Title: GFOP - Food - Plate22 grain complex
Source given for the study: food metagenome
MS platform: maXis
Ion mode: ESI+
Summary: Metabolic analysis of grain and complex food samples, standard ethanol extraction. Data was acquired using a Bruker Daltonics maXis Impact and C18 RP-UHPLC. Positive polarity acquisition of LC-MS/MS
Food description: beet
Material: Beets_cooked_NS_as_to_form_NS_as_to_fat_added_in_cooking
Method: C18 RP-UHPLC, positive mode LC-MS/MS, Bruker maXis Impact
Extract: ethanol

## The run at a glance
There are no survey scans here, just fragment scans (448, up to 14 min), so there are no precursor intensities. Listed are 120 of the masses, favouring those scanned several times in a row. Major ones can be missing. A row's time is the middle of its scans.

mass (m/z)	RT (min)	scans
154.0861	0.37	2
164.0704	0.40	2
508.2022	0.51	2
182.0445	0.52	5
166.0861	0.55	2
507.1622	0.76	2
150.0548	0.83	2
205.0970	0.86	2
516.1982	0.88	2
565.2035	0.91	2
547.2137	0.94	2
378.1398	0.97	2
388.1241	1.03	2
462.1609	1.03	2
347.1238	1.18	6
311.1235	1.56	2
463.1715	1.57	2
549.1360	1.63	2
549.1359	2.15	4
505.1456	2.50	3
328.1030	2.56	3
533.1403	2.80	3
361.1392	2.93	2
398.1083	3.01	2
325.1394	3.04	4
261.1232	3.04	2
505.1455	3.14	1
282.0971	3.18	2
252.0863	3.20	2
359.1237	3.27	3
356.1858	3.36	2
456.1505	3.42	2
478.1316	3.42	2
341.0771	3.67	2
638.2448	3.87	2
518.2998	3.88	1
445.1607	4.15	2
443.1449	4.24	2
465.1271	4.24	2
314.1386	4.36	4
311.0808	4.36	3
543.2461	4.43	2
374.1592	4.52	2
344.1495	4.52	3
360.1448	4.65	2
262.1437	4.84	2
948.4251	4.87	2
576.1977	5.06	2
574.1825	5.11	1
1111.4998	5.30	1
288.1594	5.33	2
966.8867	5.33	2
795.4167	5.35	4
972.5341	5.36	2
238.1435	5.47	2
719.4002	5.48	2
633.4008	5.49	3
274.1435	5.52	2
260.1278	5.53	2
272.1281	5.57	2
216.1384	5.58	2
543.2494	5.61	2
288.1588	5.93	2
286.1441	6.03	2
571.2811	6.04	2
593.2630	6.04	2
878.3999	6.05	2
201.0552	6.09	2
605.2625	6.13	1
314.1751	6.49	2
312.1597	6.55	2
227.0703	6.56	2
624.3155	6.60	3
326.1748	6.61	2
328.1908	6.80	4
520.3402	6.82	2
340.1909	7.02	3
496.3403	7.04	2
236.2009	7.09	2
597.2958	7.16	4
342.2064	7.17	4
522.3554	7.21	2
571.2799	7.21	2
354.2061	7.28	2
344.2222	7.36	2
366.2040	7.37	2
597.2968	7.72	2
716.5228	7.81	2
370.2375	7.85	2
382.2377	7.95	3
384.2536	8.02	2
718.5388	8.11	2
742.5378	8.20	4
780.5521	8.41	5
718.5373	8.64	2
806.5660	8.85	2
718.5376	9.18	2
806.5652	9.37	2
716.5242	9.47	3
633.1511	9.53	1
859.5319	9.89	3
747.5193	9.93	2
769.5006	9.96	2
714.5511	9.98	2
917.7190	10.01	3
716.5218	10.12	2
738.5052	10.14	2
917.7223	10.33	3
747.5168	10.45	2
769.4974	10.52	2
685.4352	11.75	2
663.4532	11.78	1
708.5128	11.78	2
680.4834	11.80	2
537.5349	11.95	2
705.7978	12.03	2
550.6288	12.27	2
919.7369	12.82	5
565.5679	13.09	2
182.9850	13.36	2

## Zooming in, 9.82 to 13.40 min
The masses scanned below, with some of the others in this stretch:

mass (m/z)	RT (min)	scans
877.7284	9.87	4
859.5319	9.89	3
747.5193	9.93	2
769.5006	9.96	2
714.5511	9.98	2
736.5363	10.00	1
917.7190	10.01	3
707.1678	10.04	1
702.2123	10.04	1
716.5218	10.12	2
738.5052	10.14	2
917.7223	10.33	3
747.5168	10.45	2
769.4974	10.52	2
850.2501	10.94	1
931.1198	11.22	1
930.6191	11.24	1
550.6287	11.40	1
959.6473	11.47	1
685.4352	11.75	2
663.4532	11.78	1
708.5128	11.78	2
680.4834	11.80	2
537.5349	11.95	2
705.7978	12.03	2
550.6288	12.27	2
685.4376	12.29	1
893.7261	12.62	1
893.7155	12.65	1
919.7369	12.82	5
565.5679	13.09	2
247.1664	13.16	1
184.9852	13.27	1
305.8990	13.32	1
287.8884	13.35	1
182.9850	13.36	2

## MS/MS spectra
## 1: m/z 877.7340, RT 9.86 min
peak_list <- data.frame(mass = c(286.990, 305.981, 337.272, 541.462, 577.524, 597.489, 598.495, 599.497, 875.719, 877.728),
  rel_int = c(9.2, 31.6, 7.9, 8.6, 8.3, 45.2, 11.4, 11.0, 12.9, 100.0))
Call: No confident formula. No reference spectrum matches.

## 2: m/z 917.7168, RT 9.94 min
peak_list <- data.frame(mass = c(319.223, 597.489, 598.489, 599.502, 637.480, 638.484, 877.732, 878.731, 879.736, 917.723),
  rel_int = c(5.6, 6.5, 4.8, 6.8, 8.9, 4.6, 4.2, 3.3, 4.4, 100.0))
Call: Best ion formula, uncertain: C57H98NaO7+.
Fragment ions:
319.223 C18H32NaO3+
597.489 C39H65O4+
638.484 C39H67NaO5+•
917.723 C57H98NaO7+ (precursor)

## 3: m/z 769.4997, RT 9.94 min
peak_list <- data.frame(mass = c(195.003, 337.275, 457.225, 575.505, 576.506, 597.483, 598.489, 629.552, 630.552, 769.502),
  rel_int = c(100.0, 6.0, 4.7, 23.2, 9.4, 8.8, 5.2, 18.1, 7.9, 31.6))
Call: Likely formula C40H75O10P ([M+Na]+, ion C40H75NaO10P+).
Fragment ions:
195.003 C3H9NaO6P+
575.505 C37H67O4+
769.502 C40H75NaO10P+ (precursor)

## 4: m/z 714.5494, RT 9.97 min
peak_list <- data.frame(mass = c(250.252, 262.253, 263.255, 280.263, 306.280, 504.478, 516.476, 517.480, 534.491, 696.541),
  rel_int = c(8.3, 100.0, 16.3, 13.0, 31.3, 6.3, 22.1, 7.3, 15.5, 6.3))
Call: Tentatively the lipid HexCer 34:2;O3 (C40H75NO9, [M+H]+).
Fragment ions:
250.252 C17H32N+
262.253 C18H32N+
280.263 C18H34NO+
306.280 C20H36NO+
504.478 C33H62NO2+
516.476 C34H62NO2+
696.541 C40H74NO8+ (H2O lost)

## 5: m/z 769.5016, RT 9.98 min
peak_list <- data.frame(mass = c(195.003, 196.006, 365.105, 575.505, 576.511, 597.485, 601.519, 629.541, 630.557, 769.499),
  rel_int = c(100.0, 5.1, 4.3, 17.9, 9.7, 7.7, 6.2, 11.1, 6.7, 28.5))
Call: Likely formula C40H75O10P ([M+Na]+, ion C40H75NaO10P+).
Fragment ions:
195.003 C3H9NaO6P+
575.505 C37H67O4+
601.519 C39H69O4+
769.499 C40H75NaO10P+ (precursor)

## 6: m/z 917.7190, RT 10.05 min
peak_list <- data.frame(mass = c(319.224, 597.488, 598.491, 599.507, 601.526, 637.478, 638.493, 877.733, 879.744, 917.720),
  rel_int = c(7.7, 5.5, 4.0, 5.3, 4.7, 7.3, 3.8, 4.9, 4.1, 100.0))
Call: Best ion formula, uncertain: C57H98NaO7+.
Fragment ions:
319.224 C18H32NaO3+
597.488 C39H65O4+
598.491 C37H67NaO4+•
637.478 C39H66NaO5+
917.720 C57H98NaO7+ (precursor)

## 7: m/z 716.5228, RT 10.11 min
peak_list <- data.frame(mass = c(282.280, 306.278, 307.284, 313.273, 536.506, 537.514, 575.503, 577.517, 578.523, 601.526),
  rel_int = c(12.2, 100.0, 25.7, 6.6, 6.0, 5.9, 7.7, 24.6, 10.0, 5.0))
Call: Likely formula C39H74NO8P ([M+H]+, ion C39H75NO8P+).
Fragment ions:
282.280 C18H36NO+
306.278 C20H36NO+
313.273 C19H37O3+
575.503 C37H67O4+
577.517 C37H69O4+

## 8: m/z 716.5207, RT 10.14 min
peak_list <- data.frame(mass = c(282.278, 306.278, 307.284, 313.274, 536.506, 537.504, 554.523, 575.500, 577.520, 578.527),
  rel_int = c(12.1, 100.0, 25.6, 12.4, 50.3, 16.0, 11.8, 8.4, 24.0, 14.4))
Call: Likely formula C39H74NO8P ([M+H]+, ion C39H75NO8P+). Likely class: Glycerophospholipids.
Fragment ions:
282.278 C18H36NO+
306.278 C20H36NO+
313.274 C19H37O3+
537.504 C38H65O+
575.500 C37H67O4+
577.520 C37H69O4+

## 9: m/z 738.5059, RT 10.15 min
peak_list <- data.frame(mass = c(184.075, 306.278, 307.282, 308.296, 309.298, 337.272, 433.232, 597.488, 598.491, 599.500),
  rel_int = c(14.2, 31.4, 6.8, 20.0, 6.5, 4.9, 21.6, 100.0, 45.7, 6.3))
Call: Appears at about the same time as scan 7, and the two masses fit one molecule, C39H74NO8P, as [M+H]+ there and [M+Na]+ here. So this ion is probably C39H74NNaO8P+.
Fragment ions:
184.075 C12H10NO+
306.278 C20H36NO+
433.232 C19H39NaO7P+
599.500 C37H68NaO4+

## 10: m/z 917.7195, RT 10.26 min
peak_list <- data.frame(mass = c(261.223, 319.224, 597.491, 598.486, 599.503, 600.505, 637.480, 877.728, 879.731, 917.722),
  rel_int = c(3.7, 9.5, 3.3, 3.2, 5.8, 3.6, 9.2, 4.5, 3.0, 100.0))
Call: Best ion formula, uncertain: C57H98NaO7+.
Fragment ions:
319.224 C18H32NaO3+
917.722 C57H98NaO7+ (precursor)

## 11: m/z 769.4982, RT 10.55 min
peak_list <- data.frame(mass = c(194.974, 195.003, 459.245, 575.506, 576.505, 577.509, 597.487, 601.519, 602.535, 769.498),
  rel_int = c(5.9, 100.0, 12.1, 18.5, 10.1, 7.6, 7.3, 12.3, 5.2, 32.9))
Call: Likely formula C40H75O10P ([M+Na]+, ion C40H75NaO10P+). Likely class: Glycerophospholipids.
Fragment ions:
195.003 C3H9NaO6P+
601.519 C39H69O4+
769.498 C40H75NaO10P+ (precursor)

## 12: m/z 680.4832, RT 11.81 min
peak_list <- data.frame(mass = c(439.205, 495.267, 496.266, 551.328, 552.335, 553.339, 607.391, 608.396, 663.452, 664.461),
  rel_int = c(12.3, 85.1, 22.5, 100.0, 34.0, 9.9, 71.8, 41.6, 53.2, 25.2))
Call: [M+NH4]+ of C42H63O4P, probably Tris(2,4-di-tert-butylphenyl)phosphate, CC(C)(C)c1ccc(OP(=O)(Oc2ccc(C(C)(C)C)cc2C(C)(C)C)Oc2ccc(C(C)(C)C)cc2C(C)(C)C)c(C(C)(C)C)c1.
Chance of each structure for C42H63O4P [M+NH4]+:
Tris(2,4-di-tert-butylphenyl)phosphate, CC(C)(C)c1ccc(OP(=O)(Oc2ccc(C(C)(C)C)cc2C(C)(C)C)Oc2ccc(C(C)(C)C)cc2C(C)(C)C)c(C(C)(C)C)c1 80%
something else 20%
Fragment ions:
495.267 C30H40O4P+
551.328 C34H48O4P+
552.335 C34H49O4P+•
607.391 C38H56O4P+ (C4H11N lost)
608.396 C38H57O4P+•
663.452 C42H64O4P+ (NH3 lost)
664.461 C42H65O4P+•

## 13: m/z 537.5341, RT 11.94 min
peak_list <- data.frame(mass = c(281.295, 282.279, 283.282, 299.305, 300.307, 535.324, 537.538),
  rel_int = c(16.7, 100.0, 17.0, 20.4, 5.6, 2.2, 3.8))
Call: Tentatively N-[2-(hexadecanoylamino)ethyl]hexadecanamide, CCCCCCCCCCCCCCCC(=O)NCCNC(=O)CCCCCCCCCCCCCCC or a related isomer (C34H68N2O2, [M+H]+).
Fragment ions:
281.295 C18H37N2+
282.279 C18H36NO+
299.305 C18H39N2O+
537.538 C34H69N2O2+ (precursor)

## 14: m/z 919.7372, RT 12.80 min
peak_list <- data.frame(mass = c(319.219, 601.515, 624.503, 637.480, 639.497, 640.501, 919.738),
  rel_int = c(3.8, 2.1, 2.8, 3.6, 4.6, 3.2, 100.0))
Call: Best ion formula, uncertain: C57H100NaO7+.
Fragment ions:
601.515 C37H70NaO4+
640.501 C39H69NaO5+•
919.738 C57H100NaO7+ (precursor)

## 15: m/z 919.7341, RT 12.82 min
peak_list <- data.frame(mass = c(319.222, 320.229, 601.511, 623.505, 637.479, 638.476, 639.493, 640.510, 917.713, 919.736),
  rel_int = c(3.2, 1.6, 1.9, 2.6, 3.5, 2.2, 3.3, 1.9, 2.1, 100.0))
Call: Best ion formula, uncertain: C57H100NaO7+. This scan alone may not settle the call.

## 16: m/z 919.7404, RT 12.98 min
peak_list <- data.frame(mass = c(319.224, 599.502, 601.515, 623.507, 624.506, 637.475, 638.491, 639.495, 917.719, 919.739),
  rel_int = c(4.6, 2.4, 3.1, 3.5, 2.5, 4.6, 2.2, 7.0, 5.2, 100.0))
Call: Likely formula C57H100O7 ([M+Na]+, ion C57H100NaO7+).
Fragment ions:
319.224 C18H32NaO3+
601.515 C37H70NaO4+
624.506 C39H69NaO4+•
638.491 C41H66O5+•
919.739 C57H100NaO7+ (precursor)

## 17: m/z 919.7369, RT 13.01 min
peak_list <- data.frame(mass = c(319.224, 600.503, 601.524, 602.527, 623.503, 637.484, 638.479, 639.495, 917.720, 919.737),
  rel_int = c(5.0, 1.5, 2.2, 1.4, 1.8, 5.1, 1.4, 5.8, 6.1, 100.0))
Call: Best ion formula, uncertain: C57H100NaO7+.
Fragment ions:
319.224 C18H32NaO3+
602.527 C39H70O4+•
623.503 C41H67O4+
637.484 C41H65O5+
919.737 C57H100NaO7+ (precursor)

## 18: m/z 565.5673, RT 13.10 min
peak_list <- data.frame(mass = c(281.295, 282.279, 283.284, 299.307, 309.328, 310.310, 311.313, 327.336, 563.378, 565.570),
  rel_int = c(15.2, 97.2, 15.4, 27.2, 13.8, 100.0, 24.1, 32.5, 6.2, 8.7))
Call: Likely N-[2-(hexadecanoylamino)ethyl]octadecanamide, CCCCCCCCCCCCCCCCCC(=O)NCCNC(=O)CCCCCCCCCCCCCCC or a close isomer (C36H72N2O2, [M+H]+).
Fragment ions:
281.295 C18H37N2+
282.279 C18H36NO+
299.307 C18H39N2O+
310.310 C20H40NO+
327.336 C20H43N2O+
565.570 C36H73N2O2+ (precursor)

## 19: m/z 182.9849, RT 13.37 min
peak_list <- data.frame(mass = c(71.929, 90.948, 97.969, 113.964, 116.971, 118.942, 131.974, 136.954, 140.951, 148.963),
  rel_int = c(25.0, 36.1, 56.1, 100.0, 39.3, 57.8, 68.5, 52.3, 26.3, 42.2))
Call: Reads as inorganic or metal-containing ion.

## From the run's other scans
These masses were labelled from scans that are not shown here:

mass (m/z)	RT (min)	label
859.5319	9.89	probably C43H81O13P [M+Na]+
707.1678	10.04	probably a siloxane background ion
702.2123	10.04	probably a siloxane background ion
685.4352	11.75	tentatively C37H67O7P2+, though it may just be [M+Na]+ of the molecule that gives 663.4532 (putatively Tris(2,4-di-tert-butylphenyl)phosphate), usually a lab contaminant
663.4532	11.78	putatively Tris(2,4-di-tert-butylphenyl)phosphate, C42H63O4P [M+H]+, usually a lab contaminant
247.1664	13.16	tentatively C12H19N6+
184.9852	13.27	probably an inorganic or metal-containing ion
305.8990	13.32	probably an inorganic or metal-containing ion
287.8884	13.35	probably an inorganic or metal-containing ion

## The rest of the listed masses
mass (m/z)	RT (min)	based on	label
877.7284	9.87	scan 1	not assigned
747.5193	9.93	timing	probably [M+H]+ of the molecule that gives 769.5006 (C40H75O10P)
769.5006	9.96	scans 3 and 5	probably C40H75O10P [M+Na]+
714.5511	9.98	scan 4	tentatively HexCer 34:2;O3, C40H75NO9 [M+H]+
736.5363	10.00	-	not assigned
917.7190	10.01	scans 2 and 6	tentatively C57H98NaO7+
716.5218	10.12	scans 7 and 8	probably C39H74NO8P [M+H]+
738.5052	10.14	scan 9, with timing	probably [M+Na]+ of the molecule that gives 716.5218 (C39H74NO8P)
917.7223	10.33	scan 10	tentatively C57H98NaO7+
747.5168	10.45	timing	probably [M+H]+ of the molecule that gives 769.4974 (C40H75O10P)
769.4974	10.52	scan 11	probably C40H75O10P [M+Na]+
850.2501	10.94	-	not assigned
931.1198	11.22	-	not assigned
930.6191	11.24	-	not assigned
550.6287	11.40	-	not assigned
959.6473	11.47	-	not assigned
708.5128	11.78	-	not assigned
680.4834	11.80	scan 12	likely Tris(2,4-di-tert-butylphenyl)phosphate, C42H63O4P [M+NH4]+, usually a lab contaminant
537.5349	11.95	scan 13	tentatively N-[2-(hexadecanoylamino)ethyl]hexadecanamide or an isomer, C34H68N2O2 [M+H]+, usually a lab contaminant
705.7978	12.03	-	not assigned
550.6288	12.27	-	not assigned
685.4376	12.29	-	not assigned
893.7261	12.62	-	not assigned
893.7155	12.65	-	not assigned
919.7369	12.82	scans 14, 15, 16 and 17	probably C57H100O7 [M+Na]+
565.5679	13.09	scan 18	likely N-[2-(hexadecanoylamino)ethyl]octadecanamide or an isomer, C36H72N2O2 [M+H]+, usually a lab contaminant
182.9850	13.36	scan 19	probably an inorganic or metal-containing ion

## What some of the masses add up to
- At 9.96 min, 2 masses probably come from one molecule, C40H75O10P: 769.5006 [M+Na]+ and 747.5193 [M+H]+.
- At 10.12 min, 2 masses probably come from one molecule, C39H74NO8P: 716.5218 [M+H]+ and 738.5052 [M+Na]+.
- At 10.52 min, 2 masses probably come from one molecule, C40H75O10P: 769.4974 [M+Na]+ and 747.5168 [M+H]+.